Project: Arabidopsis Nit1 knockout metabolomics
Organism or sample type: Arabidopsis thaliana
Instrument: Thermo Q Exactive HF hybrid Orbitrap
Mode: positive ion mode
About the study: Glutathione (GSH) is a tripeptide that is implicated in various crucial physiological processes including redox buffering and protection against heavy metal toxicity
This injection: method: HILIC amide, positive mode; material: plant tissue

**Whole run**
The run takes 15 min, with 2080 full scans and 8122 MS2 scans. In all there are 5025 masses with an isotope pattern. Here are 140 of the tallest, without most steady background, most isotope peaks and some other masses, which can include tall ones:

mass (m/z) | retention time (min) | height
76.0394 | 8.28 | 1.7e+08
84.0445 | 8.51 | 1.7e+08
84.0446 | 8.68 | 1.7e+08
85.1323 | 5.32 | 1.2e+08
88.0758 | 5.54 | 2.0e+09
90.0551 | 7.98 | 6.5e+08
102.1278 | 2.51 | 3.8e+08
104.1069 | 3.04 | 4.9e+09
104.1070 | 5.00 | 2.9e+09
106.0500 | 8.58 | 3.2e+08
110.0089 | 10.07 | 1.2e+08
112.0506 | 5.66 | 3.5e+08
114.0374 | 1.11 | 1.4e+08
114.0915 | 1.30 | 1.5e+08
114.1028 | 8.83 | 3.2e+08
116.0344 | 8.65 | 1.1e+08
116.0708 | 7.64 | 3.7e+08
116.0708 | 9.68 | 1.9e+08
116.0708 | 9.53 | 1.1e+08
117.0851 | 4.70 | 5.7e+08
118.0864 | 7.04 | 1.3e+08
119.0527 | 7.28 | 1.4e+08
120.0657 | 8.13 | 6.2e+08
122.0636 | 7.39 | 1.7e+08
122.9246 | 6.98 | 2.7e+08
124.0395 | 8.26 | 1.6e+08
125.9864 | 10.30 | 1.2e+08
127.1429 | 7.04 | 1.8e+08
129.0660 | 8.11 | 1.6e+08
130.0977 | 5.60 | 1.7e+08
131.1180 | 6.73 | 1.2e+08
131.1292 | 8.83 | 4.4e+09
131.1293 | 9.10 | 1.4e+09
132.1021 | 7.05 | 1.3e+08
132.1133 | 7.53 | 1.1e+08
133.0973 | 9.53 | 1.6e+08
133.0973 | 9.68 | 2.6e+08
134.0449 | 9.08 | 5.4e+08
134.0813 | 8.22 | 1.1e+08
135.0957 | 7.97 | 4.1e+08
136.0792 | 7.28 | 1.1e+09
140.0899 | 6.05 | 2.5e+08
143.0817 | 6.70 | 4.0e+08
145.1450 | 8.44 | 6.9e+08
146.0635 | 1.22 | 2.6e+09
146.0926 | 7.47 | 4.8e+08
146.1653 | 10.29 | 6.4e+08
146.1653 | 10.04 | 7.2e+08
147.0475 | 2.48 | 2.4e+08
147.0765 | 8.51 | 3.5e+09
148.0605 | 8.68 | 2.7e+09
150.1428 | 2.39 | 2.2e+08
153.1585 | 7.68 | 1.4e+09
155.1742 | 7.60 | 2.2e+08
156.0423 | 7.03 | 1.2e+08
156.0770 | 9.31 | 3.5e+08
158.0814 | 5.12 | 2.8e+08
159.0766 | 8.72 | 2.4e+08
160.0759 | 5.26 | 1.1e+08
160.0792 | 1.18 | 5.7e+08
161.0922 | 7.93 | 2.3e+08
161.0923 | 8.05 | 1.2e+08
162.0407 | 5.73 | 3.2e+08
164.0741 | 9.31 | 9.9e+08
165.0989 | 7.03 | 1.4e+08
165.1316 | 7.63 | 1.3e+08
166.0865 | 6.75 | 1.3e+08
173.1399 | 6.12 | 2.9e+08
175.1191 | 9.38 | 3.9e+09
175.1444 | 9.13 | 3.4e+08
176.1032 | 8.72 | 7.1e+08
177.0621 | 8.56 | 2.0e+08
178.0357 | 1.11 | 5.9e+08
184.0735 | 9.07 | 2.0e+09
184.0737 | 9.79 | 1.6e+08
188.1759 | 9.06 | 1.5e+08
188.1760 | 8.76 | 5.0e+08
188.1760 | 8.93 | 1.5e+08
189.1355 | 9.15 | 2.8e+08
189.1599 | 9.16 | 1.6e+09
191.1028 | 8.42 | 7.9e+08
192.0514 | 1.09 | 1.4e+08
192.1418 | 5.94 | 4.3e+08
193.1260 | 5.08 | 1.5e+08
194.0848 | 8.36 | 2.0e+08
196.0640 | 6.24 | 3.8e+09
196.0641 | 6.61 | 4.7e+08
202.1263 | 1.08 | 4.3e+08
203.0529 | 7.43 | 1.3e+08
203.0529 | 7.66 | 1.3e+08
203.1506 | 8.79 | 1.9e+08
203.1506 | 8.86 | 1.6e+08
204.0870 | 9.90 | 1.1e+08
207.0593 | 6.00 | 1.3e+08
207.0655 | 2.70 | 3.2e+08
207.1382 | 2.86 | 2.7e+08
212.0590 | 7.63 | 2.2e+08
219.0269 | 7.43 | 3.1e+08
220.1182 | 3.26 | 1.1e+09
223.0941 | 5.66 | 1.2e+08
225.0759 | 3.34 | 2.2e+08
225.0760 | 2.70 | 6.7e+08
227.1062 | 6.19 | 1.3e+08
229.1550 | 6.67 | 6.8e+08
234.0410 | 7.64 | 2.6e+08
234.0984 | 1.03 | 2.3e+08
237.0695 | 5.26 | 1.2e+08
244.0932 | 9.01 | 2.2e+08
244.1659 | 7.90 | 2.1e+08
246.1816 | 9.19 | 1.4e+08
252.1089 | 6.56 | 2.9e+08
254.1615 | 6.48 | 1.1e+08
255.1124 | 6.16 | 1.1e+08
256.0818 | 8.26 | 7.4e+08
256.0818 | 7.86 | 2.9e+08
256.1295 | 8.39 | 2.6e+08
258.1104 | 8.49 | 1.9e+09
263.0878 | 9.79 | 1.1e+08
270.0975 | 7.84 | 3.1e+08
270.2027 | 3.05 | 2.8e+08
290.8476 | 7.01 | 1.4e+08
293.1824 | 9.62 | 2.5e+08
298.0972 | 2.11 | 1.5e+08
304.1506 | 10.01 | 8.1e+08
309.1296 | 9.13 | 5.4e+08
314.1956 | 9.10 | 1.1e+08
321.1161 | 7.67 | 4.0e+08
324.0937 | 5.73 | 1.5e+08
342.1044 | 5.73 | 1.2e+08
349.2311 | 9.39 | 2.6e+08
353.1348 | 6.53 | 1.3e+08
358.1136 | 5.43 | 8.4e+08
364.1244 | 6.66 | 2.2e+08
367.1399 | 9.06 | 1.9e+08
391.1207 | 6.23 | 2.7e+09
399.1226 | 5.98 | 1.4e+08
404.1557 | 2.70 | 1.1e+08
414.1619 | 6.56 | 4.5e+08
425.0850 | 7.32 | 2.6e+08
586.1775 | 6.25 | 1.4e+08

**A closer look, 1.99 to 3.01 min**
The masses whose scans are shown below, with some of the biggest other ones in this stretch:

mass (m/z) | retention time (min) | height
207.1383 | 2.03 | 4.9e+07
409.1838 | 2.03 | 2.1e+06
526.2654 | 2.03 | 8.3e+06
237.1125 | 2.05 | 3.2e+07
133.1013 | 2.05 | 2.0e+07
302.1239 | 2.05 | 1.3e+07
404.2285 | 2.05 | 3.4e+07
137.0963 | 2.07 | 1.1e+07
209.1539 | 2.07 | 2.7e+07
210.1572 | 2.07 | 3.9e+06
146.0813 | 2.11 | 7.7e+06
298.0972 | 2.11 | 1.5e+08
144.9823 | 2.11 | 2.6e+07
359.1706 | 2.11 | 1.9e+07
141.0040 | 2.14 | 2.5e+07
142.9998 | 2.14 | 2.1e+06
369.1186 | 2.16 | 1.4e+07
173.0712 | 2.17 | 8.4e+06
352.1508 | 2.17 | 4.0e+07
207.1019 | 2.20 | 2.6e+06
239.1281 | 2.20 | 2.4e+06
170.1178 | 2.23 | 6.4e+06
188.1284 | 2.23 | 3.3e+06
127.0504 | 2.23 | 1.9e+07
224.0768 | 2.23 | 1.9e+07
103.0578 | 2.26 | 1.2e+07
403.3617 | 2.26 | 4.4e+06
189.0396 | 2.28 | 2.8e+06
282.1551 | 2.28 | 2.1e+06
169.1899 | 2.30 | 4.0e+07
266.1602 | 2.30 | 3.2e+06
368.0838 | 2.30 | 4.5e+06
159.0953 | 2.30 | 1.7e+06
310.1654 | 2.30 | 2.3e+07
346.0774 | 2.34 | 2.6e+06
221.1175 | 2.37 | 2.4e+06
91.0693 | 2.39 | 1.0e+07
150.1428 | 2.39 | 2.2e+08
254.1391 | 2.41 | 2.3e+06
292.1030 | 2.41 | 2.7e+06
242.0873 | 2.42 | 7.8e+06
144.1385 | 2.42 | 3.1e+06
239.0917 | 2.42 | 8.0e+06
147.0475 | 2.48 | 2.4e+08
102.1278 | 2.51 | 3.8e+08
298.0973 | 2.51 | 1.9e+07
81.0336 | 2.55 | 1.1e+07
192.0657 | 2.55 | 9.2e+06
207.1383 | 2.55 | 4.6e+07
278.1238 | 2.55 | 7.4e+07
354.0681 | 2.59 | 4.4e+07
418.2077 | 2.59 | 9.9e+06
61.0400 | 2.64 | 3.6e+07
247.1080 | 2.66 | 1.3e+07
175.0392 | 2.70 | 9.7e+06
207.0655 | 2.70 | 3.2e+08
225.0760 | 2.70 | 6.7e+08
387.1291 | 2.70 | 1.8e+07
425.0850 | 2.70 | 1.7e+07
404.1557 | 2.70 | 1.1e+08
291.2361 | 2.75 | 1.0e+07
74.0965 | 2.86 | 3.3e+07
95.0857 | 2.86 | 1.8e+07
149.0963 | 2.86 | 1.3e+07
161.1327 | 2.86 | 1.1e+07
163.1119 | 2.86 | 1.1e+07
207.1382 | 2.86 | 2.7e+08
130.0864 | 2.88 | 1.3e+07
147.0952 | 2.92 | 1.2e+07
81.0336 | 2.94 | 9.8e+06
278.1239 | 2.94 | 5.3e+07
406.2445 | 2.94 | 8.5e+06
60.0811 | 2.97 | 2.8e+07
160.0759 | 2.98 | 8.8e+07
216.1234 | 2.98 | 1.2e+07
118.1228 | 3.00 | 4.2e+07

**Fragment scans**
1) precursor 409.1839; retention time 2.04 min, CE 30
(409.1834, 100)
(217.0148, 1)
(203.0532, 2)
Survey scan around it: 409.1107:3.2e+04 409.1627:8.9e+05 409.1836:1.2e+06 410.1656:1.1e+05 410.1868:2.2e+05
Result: Ion C19H30NaO8+, likely [M+Na]+ of C19H30O8; structure open. Another ion of the same compound would help confirm this.
Fragment ions: m/z 409.1834 C19H30NaO8+ precursor | m/z 203.0532 C6H12NaO6+

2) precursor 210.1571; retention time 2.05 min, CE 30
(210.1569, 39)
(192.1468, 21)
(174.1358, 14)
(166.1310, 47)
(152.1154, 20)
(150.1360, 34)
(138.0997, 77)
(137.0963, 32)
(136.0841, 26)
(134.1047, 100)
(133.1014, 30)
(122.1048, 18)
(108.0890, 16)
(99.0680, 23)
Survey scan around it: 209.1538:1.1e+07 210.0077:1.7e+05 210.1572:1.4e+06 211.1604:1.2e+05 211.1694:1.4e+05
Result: The ion is C13H21O2+. What was isolated is the M+1 isotope of that ion.

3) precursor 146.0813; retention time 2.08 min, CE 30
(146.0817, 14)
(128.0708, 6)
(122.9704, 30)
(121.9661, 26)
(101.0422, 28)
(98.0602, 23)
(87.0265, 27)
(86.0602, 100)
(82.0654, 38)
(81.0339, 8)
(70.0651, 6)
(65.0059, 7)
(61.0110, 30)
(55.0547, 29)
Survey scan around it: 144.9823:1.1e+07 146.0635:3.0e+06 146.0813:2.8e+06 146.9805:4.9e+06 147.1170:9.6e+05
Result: Ion C6H12NO3+, likely [M+H]+ of C6H11NO3; structure open.
Possible structures for C6H11NO3 [M+H]+ (probability): 4-acetamidobutanoate, CC(=O)NCCCC(=O)O, p=47% | something else, p=53%
Fragment ions: m/z 146.0817 C6H12NO3+ precursor | m/z 128.0708 C6H10NO2+ | m/z 98.0602 C5H8NO+ | m/z 86.0602 C4H8NO+ | m/z 82.0654 C5H8N+ | m/z 81.0339 C5H5O+ | m/z 70.0651 C4H8N+ | m/z 55.0547 C4H7+

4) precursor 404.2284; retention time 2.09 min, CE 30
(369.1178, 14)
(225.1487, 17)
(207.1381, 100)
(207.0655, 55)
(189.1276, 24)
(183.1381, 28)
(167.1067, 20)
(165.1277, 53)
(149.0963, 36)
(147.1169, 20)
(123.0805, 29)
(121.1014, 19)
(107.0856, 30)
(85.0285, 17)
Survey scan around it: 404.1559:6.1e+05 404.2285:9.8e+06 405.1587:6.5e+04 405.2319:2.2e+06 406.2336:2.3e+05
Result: Ion C19H34NO8+, likely [M+NH4]+ of C19H30O8; structure open.
Fragment ions: m/z 225.1487 C13H21O3+ | m/z 207.1381 C13H19O2+ | m/z 207.0655 C11H11O4+ | m/z 189.1276 C13H17O+ | m/z 183.1381 C11H19O2+ | m/z 167.1067 C10H15O2+ | m/z 165.1277 C11H17O+ | m/z 149.0963 C10H13O+ | m/z 147.1169 C11H15+ | m/z 123.0805 C8H11O+ | m/z 121.1014 C9H13+ | m/z 107.0856 C8H11+ | m/z 85.0285 C4H5O2+

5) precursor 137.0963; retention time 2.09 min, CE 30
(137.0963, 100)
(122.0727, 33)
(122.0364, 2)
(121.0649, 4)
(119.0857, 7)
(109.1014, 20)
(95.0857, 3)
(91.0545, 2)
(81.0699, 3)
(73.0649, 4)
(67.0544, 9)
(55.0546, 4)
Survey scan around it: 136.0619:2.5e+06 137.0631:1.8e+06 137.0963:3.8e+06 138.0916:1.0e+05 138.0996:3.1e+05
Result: The ion is C9H13O+.
Fragment ions: m/z 137.0963 C9H13O+ precursor | m/z 122.0727 C8H10O+• | m/z 121.0649 C8H9O+ | m/z 119.0857 C9H11+ | m/z 109.1014 C8H13+ | m/z 95.0857 C7H11+ | m/z 91.0545 C7H7+ | m/z 81.0699 C6H9+ | m/z 73.0649 C4H9O+ | m/z 67.0544 C5H7+ | m/z 55.0546 C4H7+

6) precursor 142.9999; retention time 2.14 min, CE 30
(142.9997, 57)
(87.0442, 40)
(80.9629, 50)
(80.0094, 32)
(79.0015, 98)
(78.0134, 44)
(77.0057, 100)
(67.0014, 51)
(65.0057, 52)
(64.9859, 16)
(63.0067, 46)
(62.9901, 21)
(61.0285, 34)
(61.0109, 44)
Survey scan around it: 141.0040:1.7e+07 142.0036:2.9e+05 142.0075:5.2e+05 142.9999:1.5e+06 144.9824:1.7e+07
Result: By mass alone: 61.0285 C2H5O2+. No formula scored well. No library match.

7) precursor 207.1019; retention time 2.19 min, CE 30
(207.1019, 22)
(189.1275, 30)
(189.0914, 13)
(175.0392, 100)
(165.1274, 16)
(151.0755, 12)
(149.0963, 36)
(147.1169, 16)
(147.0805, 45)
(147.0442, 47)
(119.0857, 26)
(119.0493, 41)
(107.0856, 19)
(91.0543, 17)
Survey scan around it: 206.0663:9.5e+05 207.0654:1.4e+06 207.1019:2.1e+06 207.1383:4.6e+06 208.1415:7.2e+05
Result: The ion is C12H15O3+. May be an in-source fragment. The spectrum may be mixed.
Fragment ions: m/z 207.1019 C12H15O3+ precursor | m/z 189.0914 C12H13O2+ | m/z 151.0755 C9H11O2+ | m/z 149.0963 C10H13O+ | m/z 147.0805 C10H11O+ | m/z 147.0442 C9H7O2+ | m/z 119.0857 C9H11+ | m/z 119.0493 C8H7O+ | m/z 107.0856 C8H11+ | m/z 91.0543 C7H7+

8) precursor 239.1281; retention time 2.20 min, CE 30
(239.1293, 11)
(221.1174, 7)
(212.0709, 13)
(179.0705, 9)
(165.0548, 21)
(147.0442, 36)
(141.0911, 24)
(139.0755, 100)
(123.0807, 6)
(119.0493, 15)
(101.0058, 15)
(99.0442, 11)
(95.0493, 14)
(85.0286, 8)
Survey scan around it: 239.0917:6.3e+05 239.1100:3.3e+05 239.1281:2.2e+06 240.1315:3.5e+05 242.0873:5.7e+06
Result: Ion C13H19O4+, likely [M+H]+ of C13H18O4; structure open.
Fragment ions: m/z 239.1293 C13H19O4+ precursor | m/z 221.1174 C13H17O3+ | m/z 179.0705 C10H11O3+ | m/z 165.0548 C9H9O3+ | m/z 141.0911 C8H13O2+ | m/z 139.0755 C8H11O2+ | m/z 123.0807 C8H11O+ | m/z 119.0493 C8H7O+ | m/z 99.0442 C5H7O2+ | m/z 95.0493 C6H7O+ | m/z 85.0286 C4H5O2+

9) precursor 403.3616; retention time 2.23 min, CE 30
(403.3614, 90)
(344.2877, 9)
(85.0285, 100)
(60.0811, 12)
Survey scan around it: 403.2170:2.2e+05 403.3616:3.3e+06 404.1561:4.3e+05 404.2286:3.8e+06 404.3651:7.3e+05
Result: The ion is C23H48NO4+. What was isolated is the M+1 isotope of that ion.

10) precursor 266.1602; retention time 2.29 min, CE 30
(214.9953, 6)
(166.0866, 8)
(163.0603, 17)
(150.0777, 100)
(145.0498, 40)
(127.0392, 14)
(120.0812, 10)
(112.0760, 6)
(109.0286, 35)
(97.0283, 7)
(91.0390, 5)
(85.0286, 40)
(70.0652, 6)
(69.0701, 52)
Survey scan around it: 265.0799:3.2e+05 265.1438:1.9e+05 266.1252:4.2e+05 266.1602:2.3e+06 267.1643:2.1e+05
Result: Ion C11H24NO6+, likely [M+NH4]+ of C11H20O6; structure open.
Possible structures for C11H20O6 [M+NH4]+ (probability): CC(C)=CCOC1OC(CO)C(O)C(O)C1O, p=6% | 2-Methyl-2-buten-1-ol O-Glucopyranoside, CC=C(C)COC1OC(CO)C(O)C(O)C1O, p=6% | Crenulatin, C=CC(C)(C)OC1OC(CO)C(O)C(O)C1O, p=3% | something else, p=85%
Fragment ions: m/z 166.0866 C9H12NO2+ | m/z 163.0603 C6H11O5+ | m/z 145.0498 C6H9O4+ | m/z 127.0392 C6H7O3+ | m/z 109.0286 C6H5O2+ | m/z 97.0283 C5H5O2+ | m/z 91.0390 C3H7O3+ | m/z 85.0286 C4H5O2+ | m/z 69.0701 C5H9+

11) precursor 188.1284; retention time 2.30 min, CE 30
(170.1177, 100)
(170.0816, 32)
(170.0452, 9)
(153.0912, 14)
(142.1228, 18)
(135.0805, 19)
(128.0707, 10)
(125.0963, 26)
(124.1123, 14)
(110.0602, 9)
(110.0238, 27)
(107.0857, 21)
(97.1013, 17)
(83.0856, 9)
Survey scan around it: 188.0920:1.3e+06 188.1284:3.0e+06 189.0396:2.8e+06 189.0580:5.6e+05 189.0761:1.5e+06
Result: Ion C9H18NO3+, likely [M+H]+ of C9H17NO3; structure open.
Fragment ions: m/z 170.1177 C9H16NO2+ | m/z 153.0912 C9H13O2+ | m/z 142.1228 C8H16NO+ | m/z 135.0805 C9H11O+ | m/z 128.0707 C6H10NO2+ | m/z 125.0963 C8H13O+ | m/z 124.1123 C8H14N+ | m/z 110.0602 C6H8NO+ | m/z 107.0857 C8H11+ | m/z 97.1013 C7H13+ | m/z 83.0856 C6H11+

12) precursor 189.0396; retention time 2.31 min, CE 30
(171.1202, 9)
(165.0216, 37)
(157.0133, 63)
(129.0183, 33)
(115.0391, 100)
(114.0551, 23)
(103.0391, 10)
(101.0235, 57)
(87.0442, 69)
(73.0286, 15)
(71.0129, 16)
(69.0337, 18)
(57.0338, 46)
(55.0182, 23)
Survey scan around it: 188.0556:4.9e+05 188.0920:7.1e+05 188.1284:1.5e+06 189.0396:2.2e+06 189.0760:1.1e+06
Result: The ion is C7H9O6+.
Fragment ions: m/z 157.0133 C6H5O5+ | m/z 129.0183 C5H5O4+ | m/z 115.0391 C5H7O3+ | m/z 103.0391 C4H7O3+ | m/z 101.0235 C4H5O3+ | m/z 87.0442 C4H7O2+ | m/z 73.0286 C3H5O2+ | m/z 71.0129 C3H3O2+ | m/z 69.0337 C4H5O+ | m/z 57.0338 C3H5O+ | m/z 55.0182 C3H3O+

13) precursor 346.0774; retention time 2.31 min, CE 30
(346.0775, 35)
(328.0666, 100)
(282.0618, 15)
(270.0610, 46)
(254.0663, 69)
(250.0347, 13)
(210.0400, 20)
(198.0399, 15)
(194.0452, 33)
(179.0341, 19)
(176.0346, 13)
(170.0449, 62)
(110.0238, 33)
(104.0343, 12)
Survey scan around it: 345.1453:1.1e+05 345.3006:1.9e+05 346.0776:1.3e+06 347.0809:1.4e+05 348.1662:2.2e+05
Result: The ion is C13H16NO10+.
Fragment ions: m/z 346.0775 C13H16NO10+ precursor | m/z 328.0666 C13H14NO9+ | m/z 282.0618 C12H12NO7+ | m/z 270.0610 C11H12NO7+ | m/z 254.0663 C11H12NO6+ | m/z 250.0347 C11H8NO6+ | m/z 210.0400 C9H8NO5+ | m/z 198.0399 C8H8NO5+ | m/z 194.0452 C9H8NO4+ | m/z 179.0341 C9H7O4+ | m/z 176.0346 C9H6NO3+ | m/z 170.0449 C7H8NO4+ | m/z 110.0238 C5H4NO2+ | m/z 104.0343 C3H6NO3+

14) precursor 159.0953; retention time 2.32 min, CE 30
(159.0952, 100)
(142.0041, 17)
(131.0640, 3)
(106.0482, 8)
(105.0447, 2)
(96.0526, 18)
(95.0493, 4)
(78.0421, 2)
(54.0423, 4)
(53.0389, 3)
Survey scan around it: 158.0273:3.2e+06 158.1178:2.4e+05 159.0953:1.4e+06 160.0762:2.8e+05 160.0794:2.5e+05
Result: Losses from the precursor: C2H4 to 131.0640. By mass alone: 53.0389 C4H5+. No formula scored well. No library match.

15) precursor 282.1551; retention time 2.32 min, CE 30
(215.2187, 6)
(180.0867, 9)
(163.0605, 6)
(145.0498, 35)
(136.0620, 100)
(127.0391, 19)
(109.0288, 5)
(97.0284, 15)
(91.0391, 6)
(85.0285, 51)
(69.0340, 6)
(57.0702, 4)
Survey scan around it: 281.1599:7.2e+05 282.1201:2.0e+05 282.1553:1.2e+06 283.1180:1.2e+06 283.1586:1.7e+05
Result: Ion C11H24NO7+, likely [M+NH4]+ of C11H20O7; structure open.
Fragment ions: m/z 180.0867 C6H14NO5+ | m/z 163.0605 C6H11O5+ | m/z 145.0498 C6H9O4+ | m/z 127.0391 C6H7O3+ | m/z 109.0288 C6H5O2+ | m/z 97.0284 C5H5O2+ | m/z 91.0391 C3H7O3+ | m/z 85.0285 C4H5O2+ | m/z 69.0340 C4H5O+ | m/z 57.0702 C4H9+

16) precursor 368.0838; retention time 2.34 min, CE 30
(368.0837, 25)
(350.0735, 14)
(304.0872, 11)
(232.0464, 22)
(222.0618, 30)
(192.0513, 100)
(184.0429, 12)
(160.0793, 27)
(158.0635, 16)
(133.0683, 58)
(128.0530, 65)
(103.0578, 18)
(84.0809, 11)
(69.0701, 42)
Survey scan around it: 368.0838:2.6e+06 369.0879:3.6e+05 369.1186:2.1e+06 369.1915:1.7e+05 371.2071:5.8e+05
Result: Ion formula probably C13H22NO7S2+.
Fragment ions: m/z 368.0837 C13H22NO7S2+ precursor | m/z 350.0735 C13H20NO6S2+ | m/z 192.0513 C7H14NOS2+ | m/z 184.0429 C8H10NO2S+ | m/z 160.0793 C7H14NOS+ | m/z 158.0635 C7H12NOS+ | m/z 133.0683 C6H13OS+ | m/z 128.0530 C6H10NS+ | m/z 103.0578 C5H11S+ | m/z 84.0809 C5H10N+ | m/z 69.0701 C5H9+

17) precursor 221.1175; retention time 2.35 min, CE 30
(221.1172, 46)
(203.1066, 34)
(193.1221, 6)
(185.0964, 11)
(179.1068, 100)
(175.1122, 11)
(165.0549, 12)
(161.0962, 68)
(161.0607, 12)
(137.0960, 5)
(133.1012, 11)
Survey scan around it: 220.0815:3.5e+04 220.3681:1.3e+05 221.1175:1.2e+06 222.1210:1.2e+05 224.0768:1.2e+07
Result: The ion is C13H17O3+. May be an in-source fragment.
Fragment ions: m/z 221.1172 C13H17O3+ precursor | m/z 203.1066 C13H15O2+ | m/z 193.1221 C12H17O2+ | m/z 185.0964 C13H13O+ | m/z 179.1068 C11H15O2+ | m/z 175.1122 C12H15O+ | m/z 165.0549 C9H9O3+ | m/z 161.0962 C11H13O+ | m/z 161.0607 C10H9O2+ | m/z 137.0960 C9H13O+ | m/z 133.1012 C10H13+

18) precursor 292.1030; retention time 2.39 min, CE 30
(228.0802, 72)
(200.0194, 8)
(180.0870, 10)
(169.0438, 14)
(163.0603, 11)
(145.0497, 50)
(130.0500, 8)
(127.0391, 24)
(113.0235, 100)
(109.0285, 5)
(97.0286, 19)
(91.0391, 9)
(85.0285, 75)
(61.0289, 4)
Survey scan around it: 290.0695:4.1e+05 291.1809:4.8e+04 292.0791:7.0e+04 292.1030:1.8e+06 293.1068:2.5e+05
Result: Ion C11H18NO8+, likely [M+NH4]+ of C11H14O8; structure open. Likely class: Organooxygen compounds.
Possible structures for C11H14O8 [M+NH4]+ (probability): O=C(OC1OC(CO)C(O)C(O)C1O)c1ccco1 (in silico), p=14% | Erigeroside, O=c1ccocc1OC1OC(CO)C(O)C(O)C1O, p=11% | something else, p=75%
Fragment ions: m/z 180.0870 C6H14NO5+ | m/z 163.0603 C6H11O5+ | m/z 145.0497 C6H9O4+ | m/z 127.0391 C6H7O3+ | m/z 113.0235 C5H5O3+ | m/z 109.0285 C6H5O2+ | m/z 97.0286 C5H5O2+ | m/z 91.0391 C3H7O3+ | m/z 85.0285 C4H5O2+ | m/z 61.0289 C2H5O2+

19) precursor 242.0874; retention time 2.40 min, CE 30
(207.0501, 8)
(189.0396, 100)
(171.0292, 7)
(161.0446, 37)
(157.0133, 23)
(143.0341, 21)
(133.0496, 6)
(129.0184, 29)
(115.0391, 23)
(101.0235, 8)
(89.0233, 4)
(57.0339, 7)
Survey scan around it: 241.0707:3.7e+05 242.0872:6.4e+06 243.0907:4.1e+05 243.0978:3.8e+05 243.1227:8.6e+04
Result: Ion C7H16NO8+, likely [M+NH4]+ of C7H12O8; structure open.
Possible structures for C7H12O8 [M+NH4]+ (probability): 2,3,5-trihydroxy-4-methoxyhexanedioic acid, COC(C(O)C(=O)O)C(O)C(O)C(=O)O, p=7% | 3,4,5,6-tetrahydroxy-4-methoxyoxane-2-carboxylic acid, COC1(O)C(O)C(O)OC(C(=O)O)C1O, p=4% | 3,4,5,6-tetrahydroxy-3-methoxyoxane-2-carboxylic acid, COC1(O)C(C(=O)O)OC(O)C(O)C1O, p=4% | 2,3,4-trihydroxy-5-methoxyhexanedioic acid, COC(C(=O)O)C(O)C(O)C(O)C(=O)O (in silico), p=3% | something else, p=82%
Fragment ions: m/z 207.0501 C7H11O7+ | m/z 189.0396 C7H9O6+ | m/z 171.0292 C7H7O5+ | m/z 161.0446 C6H9O5+ | m/z 157.0133 C6H5O5+ | m/z 143.0341 C6H7O4+ | m/z 133.0496 C5H9O4+ | m/z 129.0184 C5H5O4+ | m/z 115.0391 C5H7O3+ | m/z 101.0235 C4H5O3+ | m/z 89.0233 C3H5O3+ | m/z 57.0339 C3H5O+

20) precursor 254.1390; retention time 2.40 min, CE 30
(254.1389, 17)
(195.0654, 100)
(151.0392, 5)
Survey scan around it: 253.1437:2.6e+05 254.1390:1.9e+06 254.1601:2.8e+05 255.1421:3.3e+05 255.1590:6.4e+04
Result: Ion C13H20NO4+, likely [M]+ of C13H20NO4; structure open.
Possible structures for C13H20NO4 [M]+ (probability): 2-(4-hydroxy-3-methoxybenzoyl)oxyethyl-trimethylazanium, COc1cc(C(=O)OCC[N+](C)(C)C)ccc1O (in silico), p=15% | something else, p=85%
Fragment ions: m/z 254.1389 C13H20NO4+ precursor | m/z 195.0654 C10H11O4+ | m/z 151.0392 C8H7O3+

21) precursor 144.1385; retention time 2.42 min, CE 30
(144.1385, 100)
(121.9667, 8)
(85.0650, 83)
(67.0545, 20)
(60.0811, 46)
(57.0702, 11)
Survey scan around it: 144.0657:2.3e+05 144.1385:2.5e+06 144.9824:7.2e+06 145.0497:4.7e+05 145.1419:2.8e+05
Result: The ion is C8H18NO+.
Possible structures for C8H18NO [M]+ (probability): trimethyl(5-oxopentyl)azanium, C[N+](C)(C)CCCCC=O, p=10% | N,N,N-trimethyl-N-(4-oxopentyl)ammonium, CC(=O)CCC[N+](C)(C)C, p=6% | CC(CC=O)C[N+](C)(C)C (in silico), p=3% | something else, p=81%
Fragment ions: m/z 144.1385 C8H18NO+ precursor | m/z 85.0650 C5H9O+ | m/z 67.0545 C5H7+ | m/z 60.0811 C3H10N+ | m/z 57.0702 C4H9+

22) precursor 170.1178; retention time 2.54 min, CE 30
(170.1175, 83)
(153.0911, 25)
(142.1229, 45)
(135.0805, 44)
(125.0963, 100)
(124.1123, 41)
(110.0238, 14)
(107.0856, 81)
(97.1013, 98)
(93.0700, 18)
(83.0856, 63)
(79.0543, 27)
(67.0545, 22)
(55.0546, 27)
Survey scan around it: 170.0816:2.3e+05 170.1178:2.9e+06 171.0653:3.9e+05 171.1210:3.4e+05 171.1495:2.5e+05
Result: The ion is C9H16NO2+.
Fragment ions: m/z 170.1175 C9H16NO2+ precursor | m/z 153.0911 C9H13O2+ | m/z 142.1229 C8H16NO+ | m/z 135.0805 C9H11O+ | m/z 125.0963 C8H13O+ | m/z 124.1123 C8H14N+ | m/z 107.0856 C8H11+ | m/z 97.1013 C7H13+ | m/z 93.0700 C7H9+ | m/z 83.0856 C6H11+ | m/z 79.0543 C6H7+ | m/z 67.0545 C5H7+ | m/z 55.0546 C4H7+

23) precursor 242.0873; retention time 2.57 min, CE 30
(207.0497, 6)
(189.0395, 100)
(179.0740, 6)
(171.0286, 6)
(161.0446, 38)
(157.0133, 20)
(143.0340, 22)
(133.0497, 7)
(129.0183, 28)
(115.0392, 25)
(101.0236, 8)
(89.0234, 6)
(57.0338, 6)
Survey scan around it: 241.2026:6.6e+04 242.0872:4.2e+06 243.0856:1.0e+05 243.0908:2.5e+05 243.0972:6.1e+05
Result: Ion C7H16NO8+, likely [M+NH4]+ of C7H12O8; structure open.
Possible structures for C7H12O8 [M+NH4]+ (probability): 2,3,5-trihydroxy-4-methoxyhexanedioic acid, COC(C(O)C(=O)O)C(O)C(O)C(=O)O, p=7% | 3,4,5,6-tetrahydroxy-4-methoxyoxane-2-carboxylic acid, COC1(O)C(O)C(O)OC(C(=O)O)C1O, p=4% | 3,4,5,6-tetrahydroxy-3-methoxyoxane-2-carboxylic acid, COC1(O)C(C(=O)O)OC(O)C(O)C1O, p=4% | 2,3,4-trihydroxy-5-methoxyhexanedioic acid, COC(C(=O)O)C(O)C(O)C(O)C(=O)O (in silico), p=3% | something else, p=82%
Fragment ions: m/z 207.0497 C7H11O7+ | m/z 189.0395 C7H9O6+ | m/z 171.0286 C7H7O5+ | m/z 161.0446 C6H9O5+ | m/z 157.0133 C6H5O5+ | m/z 143.0340 C6H7O4+ | m/z 133.0497 C5H9O4+ | m/z 129.0183 C5H5O4+ | m/z 115.0392 C5H7O3+ | m/z 101.0236 C4H5O3+ | m/z 89.0234 C3H5O3+ | m/z 57.0338 C3H5O+

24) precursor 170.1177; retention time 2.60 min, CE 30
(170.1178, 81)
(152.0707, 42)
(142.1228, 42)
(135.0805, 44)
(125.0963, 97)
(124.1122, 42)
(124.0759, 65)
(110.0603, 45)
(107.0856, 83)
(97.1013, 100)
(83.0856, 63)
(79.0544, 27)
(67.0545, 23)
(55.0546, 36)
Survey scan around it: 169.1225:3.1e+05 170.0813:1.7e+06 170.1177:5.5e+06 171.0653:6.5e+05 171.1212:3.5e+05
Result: The ion is C9H16NO2+.
Possible structures for C9H17NO3 [M+H-H2O]+ (probability): 9-amino-9-oxononanoic acid, NC(=O)CCCCCCCC(=O)O, p=10% | something else, p=90%
Fragment ions: m/z 170.1178 C9H16NO2+ precursor | m/z 142.1228 C8H16NO+ | m/z 135.0805 C9H11O+ | m/z 125.0963 C8H13O+ | m/z 124.1122 C8H14N+ | m/z 124.0759 C7H10NO+ | m/z 110.0603 C6H8NO+ | m/z 107.0856 C8H11+ | m/z 97.1013 C7H13+ | m/z 83.0856 C6H11+ | m/z 79.0544 C6H7+ | m/z 67.0545 C5H7+ | m/z 55.0546 C4H7+

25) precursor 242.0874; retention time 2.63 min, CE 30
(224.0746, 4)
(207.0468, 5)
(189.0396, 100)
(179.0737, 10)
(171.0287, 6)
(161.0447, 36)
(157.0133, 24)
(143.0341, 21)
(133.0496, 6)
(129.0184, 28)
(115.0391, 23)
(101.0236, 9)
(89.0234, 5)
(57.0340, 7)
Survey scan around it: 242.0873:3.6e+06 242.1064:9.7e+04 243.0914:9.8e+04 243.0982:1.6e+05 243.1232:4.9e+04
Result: Ion C7H16NO8+, likely [M+NH4]+ of C7H12O8; structure open.
Possible structures for C7H12O8 [M+NH4]+ (probability): 2,3,5-trihydroxy-4-methoxyhexanedioic acid, COC(C(O)C(=O)O)C(O)C(O)C(=O)O, p=7% | 3,4,5,6-tetrahydroxy-4-methoxyoxane-2-carboxylic acid, COC1(O)C(O)C(O)OC(C(=O)O)C1O, p=4% | 3,4,5,6-tetrahydroxy-3-methoxyoxane-2-carboxylic acid, COC1(O)C(C(=O)O)OC(O)C(O)C1O, p=4% | 2,3,4-trihydroxy-5-methoxyhexanedioic acid, COC(C(=O)O)C(O)C(O)C(O)C(=O)O (in silico), p=3% | something else, p=82%
Fragment ions: m/z 189.0396 C7H9O6+ | m/z 171.0287 C7H7O5+ | m/z 161.0447 C6H9O5+ | m/z 157.0133 C6H5O5+ | m/z 143.0341 C6H7O4+ | m/z 133.0496 C5H9O4+ | m/z 129.0184 C5H5O4+ | m/z 115.0391 C5H7O3+ | m/z 101.0236 C4H5O3+ | m/z 89.0234 C3H5O3+ | m/z 57.0340 C3H5O+

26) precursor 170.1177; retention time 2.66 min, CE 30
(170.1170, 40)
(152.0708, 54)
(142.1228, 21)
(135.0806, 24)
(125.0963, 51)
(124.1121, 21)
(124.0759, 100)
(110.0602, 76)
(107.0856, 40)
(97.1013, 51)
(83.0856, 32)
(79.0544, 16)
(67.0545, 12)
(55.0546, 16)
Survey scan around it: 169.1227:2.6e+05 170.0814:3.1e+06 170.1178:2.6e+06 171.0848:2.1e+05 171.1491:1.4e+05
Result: The ion is C9H16NO2+.
Fragment ions: m/z 170.1170 C9H16NO2+ precursor | m/z 142.1228 C8H16NO+ | m/z 135.0806 C9H11O+ | m/z 125.0963 C8H13O+ | m/z 124.1121 C8H14N+ | m/z 124.0759 C7H10NO+ | m/z 110.0602 C6H8NO+ | m/z 107.0856 C8H11+ | m/z 97.1013 C7H13+ | m/z 83.0856 C6H11+ | m/z 79.0544 C6H7+ | m/z 67.0545 C5H7+ | m/z 55.0546 C4H7+

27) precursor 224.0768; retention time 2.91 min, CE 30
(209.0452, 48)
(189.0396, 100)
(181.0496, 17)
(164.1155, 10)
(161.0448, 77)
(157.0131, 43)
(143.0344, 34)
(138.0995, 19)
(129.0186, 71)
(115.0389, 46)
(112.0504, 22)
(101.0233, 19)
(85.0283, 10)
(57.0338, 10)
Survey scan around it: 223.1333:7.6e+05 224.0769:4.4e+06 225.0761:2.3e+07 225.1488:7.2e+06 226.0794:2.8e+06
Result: Losses from the precursor: H2O + NH3 to 189.0396. By mass alone: 161.0448 C6H9O5+, 115.0389 C5H7O3+, 112.0504 C4H6N3O+, 101.0233 C4H5O3+, 85.0283 C4H5O2+, 57.0338 C3H5O+. No formula scored well. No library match.

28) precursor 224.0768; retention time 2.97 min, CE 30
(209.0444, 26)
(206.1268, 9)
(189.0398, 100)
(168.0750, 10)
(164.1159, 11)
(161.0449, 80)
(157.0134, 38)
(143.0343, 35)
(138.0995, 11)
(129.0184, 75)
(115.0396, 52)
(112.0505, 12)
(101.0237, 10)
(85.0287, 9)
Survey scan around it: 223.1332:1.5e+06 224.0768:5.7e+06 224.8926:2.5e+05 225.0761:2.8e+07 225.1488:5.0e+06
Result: Losses from the precursor: H2O + NH3 to 189.0398. By mass alone: 161.0449 C6H9O5+, 115.0396 C5H7O3+, 112.0505 C4H6N3O+, 101.0237 C4H5O3+, 85.0287 C4H5O2+. No formula scored well. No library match.

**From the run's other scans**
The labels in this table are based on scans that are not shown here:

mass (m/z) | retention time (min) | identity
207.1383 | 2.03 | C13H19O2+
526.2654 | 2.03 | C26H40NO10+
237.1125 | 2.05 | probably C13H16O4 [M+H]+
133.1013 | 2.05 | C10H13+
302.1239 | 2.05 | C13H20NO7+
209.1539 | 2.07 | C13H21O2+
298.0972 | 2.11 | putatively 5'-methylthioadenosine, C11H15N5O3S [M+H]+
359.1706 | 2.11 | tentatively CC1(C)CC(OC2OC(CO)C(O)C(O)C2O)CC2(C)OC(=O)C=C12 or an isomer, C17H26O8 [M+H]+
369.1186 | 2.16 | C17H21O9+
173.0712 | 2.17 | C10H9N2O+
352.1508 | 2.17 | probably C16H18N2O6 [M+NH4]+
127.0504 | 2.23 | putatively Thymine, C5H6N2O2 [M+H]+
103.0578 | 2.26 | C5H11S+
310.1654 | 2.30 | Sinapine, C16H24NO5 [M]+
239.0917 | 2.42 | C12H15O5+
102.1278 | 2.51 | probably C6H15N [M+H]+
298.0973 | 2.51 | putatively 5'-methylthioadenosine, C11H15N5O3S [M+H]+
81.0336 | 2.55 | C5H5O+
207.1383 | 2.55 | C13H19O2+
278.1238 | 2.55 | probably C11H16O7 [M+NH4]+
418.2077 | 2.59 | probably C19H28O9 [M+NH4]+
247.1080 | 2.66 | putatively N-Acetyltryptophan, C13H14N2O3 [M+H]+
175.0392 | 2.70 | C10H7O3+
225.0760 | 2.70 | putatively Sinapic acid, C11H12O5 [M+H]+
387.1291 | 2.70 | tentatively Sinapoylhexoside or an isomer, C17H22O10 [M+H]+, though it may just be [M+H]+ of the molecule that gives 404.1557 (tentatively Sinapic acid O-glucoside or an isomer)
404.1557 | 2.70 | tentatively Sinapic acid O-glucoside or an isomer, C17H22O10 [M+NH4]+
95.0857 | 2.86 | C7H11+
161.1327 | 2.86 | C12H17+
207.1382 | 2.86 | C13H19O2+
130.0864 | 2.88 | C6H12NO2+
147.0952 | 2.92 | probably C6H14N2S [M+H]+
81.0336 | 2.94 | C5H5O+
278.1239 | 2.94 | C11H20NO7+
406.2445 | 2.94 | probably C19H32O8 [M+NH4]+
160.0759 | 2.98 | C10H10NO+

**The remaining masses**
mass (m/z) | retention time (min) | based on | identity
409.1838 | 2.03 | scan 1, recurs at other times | probably C19H30O8 [M+Na]+ (perhaps background, or a peak's tail)
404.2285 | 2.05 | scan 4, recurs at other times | probably C19H30O8 [M+NH4]+ (perhaps background, or a peak's tail)
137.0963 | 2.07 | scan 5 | C9H13O+
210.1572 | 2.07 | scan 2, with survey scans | probably an isotope peak of 209.1539
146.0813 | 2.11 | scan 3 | probably C6H11NO3 [M+H]+
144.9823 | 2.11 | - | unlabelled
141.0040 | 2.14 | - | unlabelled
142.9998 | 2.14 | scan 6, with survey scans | probably an isotope peak of 141.0040
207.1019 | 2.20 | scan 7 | C12H15O3+ (the spectrum may be mixed)
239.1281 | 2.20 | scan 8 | probably C13H18O4 [M+H]+
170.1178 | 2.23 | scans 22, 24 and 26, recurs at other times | C9H16NO2+ (perhaps background, or a peak's tail)
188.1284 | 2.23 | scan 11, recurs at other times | probably C9H17NO3 [M+H]+ (perhaps background, or a peak's tail)
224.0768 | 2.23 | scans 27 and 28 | unlabelled
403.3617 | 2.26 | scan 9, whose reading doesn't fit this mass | unlabelled
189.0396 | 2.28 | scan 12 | C7H9O6+
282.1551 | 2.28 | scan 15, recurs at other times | probably C11H20O7 [M+NH4]+ (perhaps background, or a peak's tail)
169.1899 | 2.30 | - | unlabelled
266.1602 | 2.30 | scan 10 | probably C11H20O6 [M+NH4]+
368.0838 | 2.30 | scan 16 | tentatively C13H22NO7S2+
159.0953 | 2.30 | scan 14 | unlabelled
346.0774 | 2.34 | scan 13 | C13H16NO10+
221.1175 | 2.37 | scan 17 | C13H17O3+
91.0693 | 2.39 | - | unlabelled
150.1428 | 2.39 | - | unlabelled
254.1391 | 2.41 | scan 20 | probably C13H20NO4 [M]+
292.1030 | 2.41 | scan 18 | probably C11H14O8 [M+NH4]+
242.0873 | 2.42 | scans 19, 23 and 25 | probably C7H12O8 [M+NH4]+
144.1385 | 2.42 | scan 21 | C8H18NO+
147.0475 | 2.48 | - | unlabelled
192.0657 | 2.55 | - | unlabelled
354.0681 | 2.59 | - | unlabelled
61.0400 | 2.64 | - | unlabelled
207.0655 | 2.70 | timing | probably [M+H-H2O]+ of the molecule that gives 225.0760 (putatively Sinapic acid)
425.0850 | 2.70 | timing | probably [M+K]+ of the molecule that gives 404.1557 (tentatively Sinapic acid O-glucoside or an isomer)
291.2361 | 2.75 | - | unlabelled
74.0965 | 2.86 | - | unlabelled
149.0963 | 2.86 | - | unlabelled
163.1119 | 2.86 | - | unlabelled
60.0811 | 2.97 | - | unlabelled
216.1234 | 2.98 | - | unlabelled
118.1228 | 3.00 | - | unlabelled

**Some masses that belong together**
- At 2.70 min, 2 masses probably come from one molecule, putatively Sinapic acid (C11H12O5): 225.0760 [M+H]+ and 207.0655 [M+H-H2O]+.
- At 2.70 min, 2 masses probably come from one molecule, tentatively Sinapic acid O-glucoside or an isomer (C17H22O10): 404.1557 [M+NH4]+ and 425.0850 [M+K]+.